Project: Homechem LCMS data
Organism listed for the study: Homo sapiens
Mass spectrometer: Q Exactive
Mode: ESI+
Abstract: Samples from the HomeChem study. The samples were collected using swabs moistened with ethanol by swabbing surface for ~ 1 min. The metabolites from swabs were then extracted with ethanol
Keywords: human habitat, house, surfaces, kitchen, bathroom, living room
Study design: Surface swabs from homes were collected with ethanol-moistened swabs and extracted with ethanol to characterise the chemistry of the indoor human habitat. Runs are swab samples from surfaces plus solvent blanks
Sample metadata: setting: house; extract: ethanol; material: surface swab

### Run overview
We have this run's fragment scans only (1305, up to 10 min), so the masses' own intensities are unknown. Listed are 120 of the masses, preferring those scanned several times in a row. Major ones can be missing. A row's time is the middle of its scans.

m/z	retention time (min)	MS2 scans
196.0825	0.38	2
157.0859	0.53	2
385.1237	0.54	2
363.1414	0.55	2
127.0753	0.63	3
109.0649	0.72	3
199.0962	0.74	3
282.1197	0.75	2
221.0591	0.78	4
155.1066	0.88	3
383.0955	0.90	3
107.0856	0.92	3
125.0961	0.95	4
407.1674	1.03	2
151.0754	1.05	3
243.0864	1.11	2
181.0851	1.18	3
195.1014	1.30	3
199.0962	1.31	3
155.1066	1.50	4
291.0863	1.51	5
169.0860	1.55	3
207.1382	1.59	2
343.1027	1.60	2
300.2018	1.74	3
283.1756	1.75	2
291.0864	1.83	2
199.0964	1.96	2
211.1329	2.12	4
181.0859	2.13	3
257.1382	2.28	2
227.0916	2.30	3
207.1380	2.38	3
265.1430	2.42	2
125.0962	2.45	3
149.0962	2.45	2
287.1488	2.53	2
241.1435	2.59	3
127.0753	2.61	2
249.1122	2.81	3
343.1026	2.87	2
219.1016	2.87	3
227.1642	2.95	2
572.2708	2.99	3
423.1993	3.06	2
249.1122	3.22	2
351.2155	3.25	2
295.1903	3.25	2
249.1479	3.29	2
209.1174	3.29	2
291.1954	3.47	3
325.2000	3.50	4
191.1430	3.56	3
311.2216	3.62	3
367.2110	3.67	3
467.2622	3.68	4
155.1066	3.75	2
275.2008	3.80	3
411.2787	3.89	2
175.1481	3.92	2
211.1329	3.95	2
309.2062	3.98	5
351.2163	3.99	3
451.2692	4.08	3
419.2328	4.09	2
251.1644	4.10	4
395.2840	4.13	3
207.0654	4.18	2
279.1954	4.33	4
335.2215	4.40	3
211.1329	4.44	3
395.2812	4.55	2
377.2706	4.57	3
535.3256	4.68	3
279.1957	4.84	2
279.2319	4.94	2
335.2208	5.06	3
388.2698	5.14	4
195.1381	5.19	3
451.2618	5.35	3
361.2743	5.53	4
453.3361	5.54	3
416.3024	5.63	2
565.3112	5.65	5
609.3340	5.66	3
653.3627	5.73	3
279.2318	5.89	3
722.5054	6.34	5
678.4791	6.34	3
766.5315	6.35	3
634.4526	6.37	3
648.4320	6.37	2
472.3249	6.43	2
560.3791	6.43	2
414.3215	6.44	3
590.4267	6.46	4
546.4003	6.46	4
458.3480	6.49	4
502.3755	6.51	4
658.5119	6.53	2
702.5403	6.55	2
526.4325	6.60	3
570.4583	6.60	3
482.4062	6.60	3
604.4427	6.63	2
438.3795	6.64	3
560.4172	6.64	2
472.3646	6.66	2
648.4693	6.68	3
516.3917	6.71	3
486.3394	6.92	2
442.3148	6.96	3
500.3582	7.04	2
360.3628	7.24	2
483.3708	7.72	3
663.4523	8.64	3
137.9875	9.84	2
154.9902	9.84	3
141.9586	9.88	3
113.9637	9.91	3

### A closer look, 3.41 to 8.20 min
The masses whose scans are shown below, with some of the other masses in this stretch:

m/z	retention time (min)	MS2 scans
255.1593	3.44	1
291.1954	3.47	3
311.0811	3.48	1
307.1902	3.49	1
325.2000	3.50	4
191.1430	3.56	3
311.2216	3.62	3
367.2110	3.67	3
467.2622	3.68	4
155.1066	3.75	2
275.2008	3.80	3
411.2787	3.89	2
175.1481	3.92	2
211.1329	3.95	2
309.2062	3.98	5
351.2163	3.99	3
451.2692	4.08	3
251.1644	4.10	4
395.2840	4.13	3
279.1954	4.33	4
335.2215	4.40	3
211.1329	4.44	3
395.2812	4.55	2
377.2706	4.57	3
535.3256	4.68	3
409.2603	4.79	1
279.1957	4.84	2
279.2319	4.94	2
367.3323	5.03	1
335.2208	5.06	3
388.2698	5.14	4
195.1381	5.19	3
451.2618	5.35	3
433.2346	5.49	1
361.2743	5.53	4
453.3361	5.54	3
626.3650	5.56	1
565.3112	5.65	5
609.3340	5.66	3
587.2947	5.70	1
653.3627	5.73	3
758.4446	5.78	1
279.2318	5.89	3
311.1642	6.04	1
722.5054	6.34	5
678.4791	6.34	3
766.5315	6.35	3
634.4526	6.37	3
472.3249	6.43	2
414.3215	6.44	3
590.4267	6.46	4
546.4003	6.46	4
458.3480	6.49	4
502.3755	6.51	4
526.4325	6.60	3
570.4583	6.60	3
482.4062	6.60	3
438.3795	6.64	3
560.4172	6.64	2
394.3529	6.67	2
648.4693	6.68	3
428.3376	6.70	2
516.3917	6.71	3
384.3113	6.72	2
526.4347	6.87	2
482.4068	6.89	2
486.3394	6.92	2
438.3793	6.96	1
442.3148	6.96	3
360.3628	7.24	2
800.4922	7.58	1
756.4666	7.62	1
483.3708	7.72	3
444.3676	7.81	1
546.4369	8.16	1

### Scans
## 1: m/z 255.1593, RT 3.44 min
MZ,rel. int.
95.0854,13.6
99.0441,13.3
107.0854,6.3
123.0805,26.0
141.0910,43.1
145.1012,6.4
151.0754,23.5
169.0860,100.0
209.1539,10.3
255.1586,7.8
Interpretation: The ion is C14H23O4+. (p = 1.00).
Peak formulas, by exact mass: m/z 95.0854 C7H11+ loss of C7H12O4; m/z 99.0441 C5H7O2+ loss of C9H16O2; m/z 107.0854 C8H11+ loss of C6H12O4; m/z 123.0805 C8H11O+ loss of C6H12O3; m/z 141.0910 C8H13O2+ loss of C6H10O2; m/z 145.1012 C11H13+; m/z 151.0754 C9H11O2+ loss of C5H12O2; m/z 169.0860 C9H13O3+ loss of C5H10O; m/z 209.1539 C13H21O2+ loss of CH2O2; m/z 255.1586 C14H23O4+ precursor

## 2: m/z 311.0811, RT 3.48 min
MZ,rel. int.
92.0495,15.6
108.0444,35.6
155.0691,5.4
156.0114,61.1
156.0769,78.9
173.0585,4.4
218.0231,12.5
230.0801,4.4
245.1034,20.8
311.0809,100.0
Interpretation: C12H14N4O4S, seen as [M+H]+. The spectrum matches Sulfadimethoxine, COc1cc(NS(=O)(=O)c2ccc(N)cc2)nc(OC)n1 (MSI level 2). Stereochemistry is not determined.
Peak formulas, by exact mass: m/z 92.0495 C6H6N+ (piece *c1ccc(N)cc1); m/z 108.0444 C6H6NO+; m/z 156.0114 C6H6NO2S+ (piece *S(=O)(=O)c1ccc(N)cc1); m/z 156.0769 C6H10N3O2+ (piece *Nc1cc(OC)nc(OC)n1); m/z 218.0231 C6H8N3O4S+ (piece *S(=O)(=O)Nc1cc(OC)nc(OC)n1); m/z 245.1034 C12H13N4O2+ loss of H2O2S; m/z 311.0809 C12H15N4O4S+ precursor

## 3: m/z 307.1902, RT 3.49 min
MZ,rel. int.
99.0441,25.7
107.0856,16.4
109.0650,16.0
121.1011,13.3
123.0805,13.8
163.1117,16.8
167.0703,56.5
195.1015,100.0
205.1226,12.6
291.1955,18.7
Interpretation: The ion is C18H27O4+. (p = 0.98).
Peak formulas, by exact mass: m/z 99.0441 C5H7O2+; m/z 107.0856 C8H11+; m/z 109.0650 C7H9O+ loss of C11H18O3; m/z 121.1011 C9H13+ loss of C9H14O4; m/z 123.0805 C8H11O+ loss of C10H16O3; m/z 163.1117 C11H15O+ loss of C7H12O3; m/z 167.0703 C9H11O3+ loss of C9H16O; m/z 195.1015 C11H15O3+ loss of C7H12O; m/z 205.1226 C13H17O2+ loss of C5H10O2

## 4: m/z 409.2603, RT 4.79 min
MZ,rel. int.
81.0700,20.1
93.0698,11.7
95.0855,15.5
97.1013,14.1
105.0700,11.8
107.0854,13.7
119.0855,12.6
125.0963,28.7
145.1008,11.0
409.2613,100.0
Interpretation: Best formula C24H32N4O2 as [M+H]+; not identified further.
Peak formulas, by exact mass: m/z 81.0700 C6H9+; m/z 93.0698 C7H9+; m/z 95.0855 C7H11+; m/z 97.1013 C7H13+; m/z 105.0700 C8H9+; m/z 107.0854 C8H11+; m/z 119.0855 C9H11+; m/z 125.0963 C8H13O+; m/z 145.1008 C11H13+; m/z 409.2613 C24H33N4O2+ precursor

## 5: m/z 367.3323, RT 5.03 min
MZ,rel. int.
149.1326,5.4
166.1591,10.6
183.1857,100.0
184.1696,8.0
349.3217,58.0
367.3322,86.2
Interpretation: The ion is C22H43N2O2+. (p = 0.98). Class: Lactams.
Peak formulas, by exact mass: m/z 149.1326 C11H17+; m/z 166.1591 C11H20N+; m/z 183.1857 C11H23N2+ loss of C11H20O2; m/z 184.1696 C11H22NO+ loss of C11H21NO; m/z 349.3217 C22H41N2O+ loss of H2O; m/z 367.3322 C22H43N2O2+ precursor

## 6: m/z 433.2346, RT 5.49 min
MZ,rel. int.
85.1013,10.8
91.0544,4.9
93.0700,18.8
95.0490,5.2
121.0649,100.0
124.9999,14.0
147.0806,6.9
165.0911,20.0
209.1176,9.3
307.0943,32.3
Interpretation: Tentative formulas, best first: C21H38O7P+, score 0.69; C26H34NaO4+, score 0.11. The first would be C21H37O7P as [M+H]+. Under C21H38O7P+: peaks explained: 307.0943 C12H20O7P+, 209.1176 C12H17O3+, 165.0911 C10H13O2+, 147.0806 C10H11O+, 124.9999 C2H6O4P+, 121.0649 C8H9O+, 95.0490 C6H7O+, 93.0700 C7H9+, 91.0544 C7H7+, 85.1013 C6H13+.

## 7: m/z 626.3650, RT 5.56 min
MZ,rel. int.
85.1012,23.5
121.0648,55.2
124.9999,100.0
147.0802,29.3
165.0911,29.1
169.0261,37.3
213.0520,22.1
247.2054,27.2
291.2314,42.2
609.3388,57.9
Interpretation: Precursor loses NH3 to 609.3388. Fragments with one fitting formula: 121.0648 C8H9O+, 85.1012 C6H13+. Tentative formulas, best first: C29H57NO11P+, score 0.24; C34H53NNaO8+, score 0.15; C31H57KNO9+, score 0.10.

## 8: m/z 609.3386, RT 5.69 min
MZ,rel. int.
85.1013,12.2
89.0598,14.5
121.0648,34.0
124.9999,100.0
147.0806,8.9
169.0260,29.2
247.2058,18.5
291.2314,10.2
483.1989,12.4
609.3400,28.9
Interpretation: Fragments with one fitting formula: 121.0648 C8H9O+, 89.0598 C4H9O2+, 85.1013 C6H13+. Tentative formulas, best first: C34H50NaO8+, score 0.16.

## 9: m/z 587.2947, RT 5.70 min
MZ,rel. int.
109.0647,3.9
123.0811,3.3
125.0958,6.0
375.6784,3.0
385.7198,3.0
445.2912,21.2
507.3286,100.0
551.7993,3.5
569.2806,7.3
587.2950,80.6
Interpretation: Precursor loses HPO3 to 507.3286. Fragments with one fitting formula: 125.0958 C8H13O+.

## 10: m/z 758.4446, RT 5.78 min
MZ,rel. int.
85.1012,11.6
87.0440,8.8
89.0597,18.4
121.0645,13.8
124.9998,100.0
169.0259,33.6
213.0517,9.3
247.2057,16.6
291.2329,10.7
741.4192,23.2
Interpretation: Tentatively CCCCCCCCCc1ccc(OCCOCCOCCOCCOCCOCCOCCOCCOCCOCCOP(=O)(O)O)cc1 or a related isomer (C35H65O14P, [M+NH4]+). (p = 0.52).
Candidates for C35H65O14P [M+NH4]+, with the chance of each: CCCCCCCCCc1ccc(OCCOCCOCCOCCOCCOCCOCCOCCOCCOCCOP(=O)(O)O)cc1: 0.32; CCCCCCCCCc1ccccc1OCCOCCOCCOCCOCCOCCOCCOCCOCCOCCOP(=O)(O)O: 0.11; something else: 0.57
Peak formulas, by exact mass: m/z 85.1012 C6H13+; m/z 87.0440 C4H7O2+; m/z 89.0597 C4H9O2+; m/z 121.0645 C8H9O+; m/z 124.9998 C2H6O4P+; m/z 169.0259 C4H10O5P+; m/z 213.0517 C6H14O6P+; m/z 247.2057 C17H27O+; m/z 291.2329 C19H31O2+; m/z 741.4192 C35H66O14P+ loss of NH3

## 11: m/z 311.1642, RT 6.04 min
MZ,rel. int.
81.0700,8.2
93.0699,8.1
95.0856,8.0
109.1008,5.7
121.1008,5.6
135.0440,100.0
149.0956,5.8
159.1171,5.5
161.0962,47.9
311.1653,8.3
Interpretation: The ion is C20H23O3+. (p = 1.00). Class: Linear 1,3-diarylpropanoids.
Peak formulas, by exact mass: m/z 81.0700 C6H9+; m/z 93.0699 C7H9+; m/z 95.0856 C7H11+; m/z 109.1008 C8H13+; m/z 121.1008 C9H13+ loss of C11H10O3; m/z 135.0440 C8H7O2+ loss of C12H16O; m/z 149.0956 C10H13O+ loss of C10H10O2; m/z 159.1171 C12H15+ loss of C8H8O3; m/z 161.0962 C11H13O+ loss of C9H10O2; m/z 311.1653 C20H23O3+ precursor

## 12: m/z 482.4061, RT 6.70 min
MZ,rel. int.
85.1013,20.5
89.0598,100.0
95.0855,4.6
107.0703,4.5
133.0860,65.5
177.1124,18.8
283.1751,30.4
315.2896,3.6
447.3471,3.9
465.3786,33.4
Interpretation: Ion C25H56NO7+, likely [M+NH4]+ of C25H52O7; structure open. (p = 0.98).
Peak formulas, by exact mass: m/z 85.1013 C6H13+; m/z 95.0855 C7H11+; m/z 107.0703 C4H11O3+; m/z 283.1751 C12H27O7+ loss of C13H29N; m/z 465.3786 C25H53O7+ loss of NH3

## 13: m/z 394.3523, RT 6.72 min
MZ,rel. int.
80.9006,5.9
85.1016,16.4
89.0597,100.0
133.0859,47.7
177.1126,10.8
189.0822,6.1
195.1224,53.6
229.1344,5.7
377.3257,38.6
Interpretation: Ion C21H48NO5+, likely [M+NH4]+ of C21H44O5; structure open. (p = 0.94).
Candidates for C21H44O5 [M+NH4]+, with the chance of each: 2-[2-[2-(2-tridecoxyethoxy)ethoxy]ethoxy]ethanol, CCCCCCCCCCCCCOCCOCCOCCOCCO: 0.13; 2-[2-[2-(2-tridecan-7-yloxyethoxy)ethoxy]ethoxy]ethanol, CCCCCCC(CCCCCC)OCCOCCOCCOCCO: 0.06; CCCCCCCCCCCC(C)OCCOCCOCCOCCO (in silico): 0.04; something else: 0.77
Peak formulas, by exact mass: m/z 85.1016 C6H13+; m/z 195.1224 C8H19O5+ loss of C13H29N; m/z 377.3257 C21H45O5+ loss of NH3

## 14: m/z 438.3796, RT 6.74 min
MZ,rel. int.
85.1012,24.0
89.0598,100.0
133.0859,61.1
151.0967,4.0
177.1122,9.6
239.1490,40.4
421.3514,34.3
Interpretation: Ion C23H52NO6+, likely [M+NH4]+ of C23H48O6; structure open. (p = 0.98). Class: Organooxygen compounds.
Peak formulas, by exact mass: m/z 85.1012 C6H13+; m/z 151.0967 C6H15O4+; m/z 239.1490 C10H23O6+ loss of C13H29N; m/z 421.3514 C23H49O6+ loss of NH3

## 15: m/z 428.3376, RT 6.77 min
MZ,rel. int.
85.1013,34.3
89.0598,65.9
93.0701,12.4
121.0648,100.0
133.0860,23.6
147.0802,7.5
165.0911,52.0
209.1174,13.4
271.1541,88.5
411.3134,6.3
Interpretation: The ion is C24H46NO5+. (p = 1.00).
Peak formulas, by exact mass: m/z 85.1013 C6H13+; m/z 93.0701 C7H9+; m/z 121.0648 C8H9O+; m/z 147.0802 C10H11O+; m/z 165.0911 C10H13O2+; m/z 209.1174 C12H17O3+; m/z 271.1541 C14H23O5+ loss of C10H23N

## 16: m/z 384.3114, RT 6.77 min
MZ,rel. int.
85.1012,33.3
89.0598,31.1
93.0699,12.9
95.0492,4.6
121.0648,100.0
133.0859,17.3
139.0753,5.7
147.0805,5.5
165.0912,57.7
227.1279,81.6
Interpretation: Ion C22H42NO4+, likely [M+NH4]+ of C22H38O4; structure open. (p = 0.96).
Candidates for C22H38O4 [M+NH4]+, with the chance of each: 2-[2-(2-decoxyethoxy)ethoxy]ethoxybenzene, CCCCCCCCCCOCCOCCOCCOc1ccccc1: 0.12; something else: 0.88
Peak formulas, by exact mass: m/z 85.1012 C6H13+; m/z 93.0699 C7H9+; m/z 95.0492 C6H7O+; m/z 121.0648 C8H9O+; m/z 139.0753 C8H11O2+; m/z 147.0805 C10H11O+; m/z 165.0912 C10H13O2+; m/z 227.1279 C12H19O4+ loss of C10H23N

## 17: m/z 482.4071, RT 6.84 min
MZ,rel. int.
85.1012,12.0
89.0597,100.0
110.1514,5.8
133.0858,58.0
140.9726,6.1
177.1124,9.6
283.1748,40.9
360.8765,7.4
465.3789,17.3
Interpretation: Ion C25H56NO7+, likely [M+NH4]+ of C25H52O7; structure open. (p = 0.91).
Candidates for C25H52O7 [M+NH4]+, with the chance of each: CCCCCCCCCCCCCOCCOCCOCCOCCOCCOCCO: 0.28; CCCCCCCCCCCC(C)OCCOCCOCCOCCOCCOCCO (in silico): 0.06; something else: 0.66
Peak formulas, by exact mass: m/z 85.1012 C6H13+; m/z 283.1748 C12H27O7+ loss of C13H29N; m/z 465.3789 C25H53O7+ loss of NH3

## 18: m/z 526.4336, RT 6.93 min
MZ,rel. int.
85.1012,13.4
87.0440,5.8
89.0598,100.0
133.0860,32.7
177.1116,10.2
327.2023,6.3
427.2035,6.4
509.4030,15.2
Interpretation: Ion C27H60NO8+, likely [M+NH4]+ of C27H56O8; structure open. (p = 0.96). Class: Organooxygen compounds.
Candidates for C27H56O8 [M+NH4]+, with the chance of each: CCCCCCCCCCCCCOCCOCCOCCOCCOCCOCCOCCO: 0.19; CCCCCCCCCCCC(C)OCCOCCOCCOCCOCCOCCOCCO (in silico): 0.10; something else: 0.71
Peak formulas, by exact mass: m/z 85.1012 C6H13+; m/z 87.0440 C4H7O2+; m/z 327.2023 C14H31O8+ loss of C13H29N; m/z 509.4030 C27H57O8+ loss of NH3

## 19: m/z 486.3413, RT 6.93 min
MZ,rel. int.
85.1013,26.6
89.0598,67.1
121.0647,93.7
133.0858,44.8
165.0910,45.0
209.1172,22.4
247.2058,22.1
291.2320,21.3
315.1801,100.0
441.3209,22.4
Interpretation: Ion C26H48NO7+, likely [M+NH4]+ of C26H44O7; structure open. (p = 0.74).
Candidates for C26H44O7 [M+NH4]+, with the chance of each: CCCCCCCCCc1ccc(OCCOCCOCCOCCOCCC(=O)O)cc1: 0.13; something else: 0.87
Peak formulas, by exact mass: m/z 85.1013 C6H13+; m/z 121.0647 C8H9O+; m/z 165.0910 C10H13O2+; m/z 209.1172 C12H17O3+; m/z 247.2058 C17H27O+; m/z 291.2320 C19H31O2+ loss of C7H17NO5; m/z 315.1801 C16H27O6+ loss of C10H21NO; m/z 441.3209 C25H45O6+ loss of CH3NO

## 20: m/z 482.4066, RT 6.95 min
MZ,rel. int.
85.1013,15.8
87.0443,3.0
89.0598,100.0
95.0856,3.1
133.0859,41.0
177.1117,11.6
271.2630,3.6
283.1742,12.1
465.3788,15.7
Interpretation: Ion C25H56NO7+, likely [M+NH4]+ of C25H52O7; structure open. (p = 0.97). Class: Organooxygen compounds.
Peak formulas, by exact mass: m/z 85.1013 C6H13+; m/z 283.1742 C12H27O7+ loss of C13H29N; m/z 465.3788 C25H53O7+ loss of NH3

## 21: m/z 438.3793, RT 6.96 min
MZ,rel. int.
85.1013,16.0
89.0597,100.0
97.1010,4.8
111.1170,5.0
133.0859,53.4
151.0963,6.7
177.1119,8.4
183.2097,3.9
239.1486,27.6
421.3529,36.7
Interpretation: Ion C23H52NO6+, likely [M+NH4]+ of C23H48O6; structure open. (p = 0.98). Class: Organooxygen compounds.
Peak formulas, by exact mass: m/z 85.1013 C6H13+; m/z 97.1010 C7H13+; m/z 111.1170 C8H15+; m/z 151.0963 C6H15O4+; m/z 239.1486 C10H23O6+ loss of C13H29N; m/z 421.3529 C23H49O6+ loss of NH3

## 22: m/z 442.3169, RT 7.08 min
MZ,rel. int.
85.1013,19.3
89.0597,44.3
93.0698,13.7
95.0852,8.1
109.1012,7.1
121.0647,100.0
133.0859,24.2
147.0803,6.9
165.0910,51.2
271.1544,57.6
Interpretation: The ion is C24H44NO6+. (p = 0.96).
Peak formulas, by exact mass: m/z 85.1013 C6H13+; m/z 93.0698 C7H9+; m/z 95.0852 C7H11+; m/z 109.1012 C8H13+; m/z 121.0647 C8H9O+; m/z 147.0803 C10H11O+; m/z 165.0910 C10H13O2+; m/z 271.1544 C14H23O5+ loss of C10H21NO

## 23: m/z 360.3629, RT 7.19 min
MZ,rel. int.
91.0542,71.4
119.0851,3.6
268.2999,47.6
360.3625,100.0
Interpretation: Cetalkonium, CCCCCCCCCCCCCCCC[N+](C)(C)Cc1ccccc1 or a close isomer (C25H46N, [M]+). (p = 0.97). Class: Benzene and substituted derivatives.
Peak formulas, by exact mass: m/z 91.0542 C7H7+; m/z 119.0851 C9H11+; m/z 268.2999 C18H38N+ loss of C7H8; m/z 360.3625 C25H46N+ precursor

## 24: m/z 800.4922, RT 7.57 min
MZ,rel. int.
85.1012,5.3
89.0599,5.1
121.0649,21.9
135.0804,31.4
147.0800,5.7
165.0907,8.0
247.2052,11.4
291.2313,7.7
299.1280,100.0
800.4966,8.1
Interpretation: Fragments with one fitting formula: 121.0649 C8H9O+, 89.0599 C4H9O2+, 85.1012 C6H13+.

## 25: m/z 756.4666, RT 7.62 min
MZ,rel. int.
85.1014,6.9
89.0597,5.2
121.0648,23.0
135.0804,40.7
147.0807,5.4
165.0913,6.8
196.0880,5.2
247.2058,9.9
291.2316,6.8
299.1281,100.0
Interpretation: Fragments with one fitting formula: 165.0913 C10H13O2+, 121.0648 C8H9O+, 89.0597 C4H9O2+, 85.1014 C6H13+. Tentative formulas, best first: C36H71NO13P+, score 0.30; C43H66NO10+, score 0.19.

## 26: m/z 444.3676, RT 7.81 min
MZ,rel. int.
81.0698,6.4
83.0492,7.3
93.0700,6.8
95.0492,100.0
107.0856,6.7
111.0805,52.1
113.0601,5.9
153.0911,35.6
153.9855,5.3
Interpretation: Level 4: C25H50NO5+.
Peak formulas, by exact mass: m/z 81.0698 C6H9+; m/z 83.0492 C5H7O+; m/z 93.0700 C7H9+; m/z 95.0492 C6H7O+; m/z 107.0856 C8H11+; m/z 111.0805 C7H11O+; m/z 113.0601 C6H9O2+; m/z 153.0911 C9H13O2+

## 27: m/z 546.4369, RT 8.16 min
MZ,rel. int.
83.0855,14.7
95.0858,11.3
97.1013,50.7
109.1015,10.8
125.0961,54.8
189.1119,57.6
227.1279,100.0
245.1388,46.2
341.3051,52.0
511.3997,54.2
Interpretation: The ion is C30H60NO7+. (p = 1.00). Class: Glycerolipids.
Peak formulas, by exact mass: m/z 83.0855 C6H11+; m/z 95.0858 C7H11+; m/z 97.1013 C7H13+; m/z 109.1015 C8H13+; m/z 125.0961 C8H13O+; m/z 189.1119 C9H17O4+; m/z 227.1279 C12H19O4+; m/z 245.1388 C12H21O5+; m/z 341.3051 C21H41O3+; m/z 511.3997 C30H55O6+ loss of H2O + NH3

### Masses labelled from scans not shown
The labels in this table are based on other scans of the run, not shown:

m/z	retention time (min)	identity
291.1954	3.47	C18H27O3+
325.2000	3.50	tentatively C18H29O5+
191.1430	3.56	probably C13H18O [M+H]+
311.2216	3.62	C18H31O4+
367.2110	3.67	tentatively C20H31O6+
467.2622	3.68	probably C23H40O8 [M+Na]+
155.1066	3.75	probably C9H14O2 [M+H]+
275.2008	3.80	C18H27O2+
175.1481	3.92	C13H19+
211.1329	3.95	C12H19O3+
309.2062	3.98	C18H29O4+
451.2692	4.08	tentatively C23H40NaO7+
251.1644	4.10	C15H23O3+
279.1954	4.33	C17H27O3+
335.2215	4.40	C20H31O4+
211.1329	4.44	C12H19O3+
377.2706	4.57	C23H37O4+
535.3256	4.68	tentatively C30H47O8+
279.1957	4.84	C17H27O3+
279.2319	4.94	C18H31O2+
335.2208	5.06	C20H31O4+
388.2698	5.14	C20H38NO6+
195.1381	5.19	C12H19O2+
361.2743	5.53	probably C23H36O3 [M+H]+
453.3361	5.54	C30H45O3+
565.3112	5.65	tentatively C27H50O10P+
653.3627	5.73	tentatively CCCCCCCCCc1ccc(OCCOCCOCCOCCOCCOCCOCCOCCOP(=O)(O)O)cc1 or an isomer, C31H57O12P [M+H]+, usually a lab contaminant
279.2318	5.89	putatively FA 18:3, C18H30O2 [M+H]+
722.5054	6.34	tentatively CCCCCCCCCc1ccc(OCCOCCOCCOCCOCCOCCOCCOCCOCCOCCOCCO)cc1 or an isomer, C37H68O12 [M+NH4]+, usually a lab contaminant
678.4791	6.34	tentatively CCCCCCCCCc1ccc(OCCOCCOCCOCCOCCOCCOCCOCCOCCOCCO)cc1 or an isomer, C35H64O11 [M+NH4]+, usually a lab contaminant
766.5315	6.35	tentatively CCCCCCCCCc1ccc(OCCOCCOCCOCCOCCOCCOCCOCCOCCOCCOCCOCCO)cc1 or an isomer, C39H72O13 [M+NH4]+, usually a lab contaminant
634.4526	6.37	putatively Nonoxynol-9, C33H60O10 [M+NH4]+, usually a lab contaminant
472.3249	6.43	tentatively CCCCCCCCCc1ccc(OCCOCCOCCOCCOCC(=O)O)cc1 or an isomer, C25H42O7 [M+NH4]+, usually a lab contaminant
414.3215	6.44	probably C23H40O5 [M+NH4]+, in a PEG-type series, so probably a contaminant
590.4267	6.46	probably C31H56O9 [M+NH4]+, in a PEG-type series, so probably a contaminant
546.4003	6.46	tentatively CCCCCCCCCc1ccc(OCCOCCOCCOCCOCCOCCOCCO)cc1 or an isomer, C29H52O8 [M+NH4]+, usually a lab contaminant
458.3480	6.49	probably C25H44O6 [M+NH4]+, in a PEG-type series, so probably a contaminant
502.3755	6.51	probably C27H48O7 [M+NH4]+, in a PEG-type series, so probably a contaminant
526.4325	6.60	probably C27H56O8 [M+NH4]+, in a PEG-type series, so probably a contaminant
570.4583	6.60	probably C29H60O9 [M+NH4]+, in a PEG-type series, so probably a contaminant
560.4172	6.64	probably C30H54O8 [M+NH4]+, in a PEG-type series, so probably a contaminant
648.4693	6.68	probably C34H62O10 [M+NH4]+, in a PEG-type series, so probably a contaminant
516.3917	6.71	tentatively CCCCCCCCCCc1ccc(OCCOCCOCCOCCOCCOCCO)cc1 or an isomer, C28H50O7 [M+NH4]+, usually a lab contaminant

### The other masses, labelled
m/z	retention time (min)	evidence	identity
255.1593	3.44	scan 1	C14H23O4+
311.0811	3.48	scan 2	putatively Sulfadimethoxine, C12H14N4O4S [M+H]+, often an added standard
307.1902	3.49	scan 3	C18H27O4+
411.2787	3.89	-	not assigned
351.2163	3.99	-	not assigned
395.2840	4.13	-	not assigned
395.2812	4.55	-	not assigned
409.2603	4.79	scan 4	probably C24H32N4O2 [M+H]+
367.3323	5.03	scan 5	C22H43N2O2+
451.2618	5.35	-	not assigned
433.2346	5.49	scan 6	not assigned
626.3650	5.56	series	likely an ethoxylated polymer, one of a series with steps of C2H4O
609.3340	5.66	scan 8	not assigned
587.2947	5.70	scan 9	not assigned
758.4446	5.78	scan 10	tentatively CCCCCCCCCc1ccc(OCCOCCOCCOCCOCCOCCOCCOCCOCCOCCOP(=O)(O)O)cc1 or an isomer, C35H65O14P [M+NH4]+, usually a lab contaminant
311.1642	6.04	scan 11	C20H23O3+
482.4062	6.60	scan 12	probably C25H52O7 [M+NH4]+, in a PEG-type series, so probably a contaminant
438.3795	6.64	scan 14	probably C23H48O6 [M+NH4]+, in a PEG-type series, so probably a contaminant
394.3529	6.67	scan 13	probably C21H44O5 [M+NH4]+, in a PEG-type series, so probably a contaminant
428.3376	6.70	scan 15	C24H46NO5+, in a PEG-type series, so probably a contaminant
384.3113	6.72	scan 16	probably C22H38O4 [M+NH4]+, in a PEG-type series, so probably a contaminant
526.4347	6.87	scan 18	probably C27H56O8 [M+NH4]+, in a PEG-type series, so probably a contaminant
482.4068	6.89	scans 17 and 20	probably C25H52O7 [M+NH4]+, in a PEG-type series, so probably a contaminant
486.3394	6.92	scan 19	probably C26H44O7 [M+NH4]+
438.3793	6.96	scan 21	probably C23H48O6 [M+NH4]+, in a PEG-type series, so probably a contaminant
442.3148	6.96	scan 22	C24H44NO6+
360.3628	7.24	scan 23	Cetalkonium or an isomer, C25H46N [M]+, usually a lab contaminant
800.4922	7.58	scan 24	not assigned
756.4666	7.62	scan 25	not assigned
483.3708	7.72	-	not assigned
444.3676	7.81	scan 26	C25H50NO5+
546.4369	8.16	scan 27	C30H60NO7+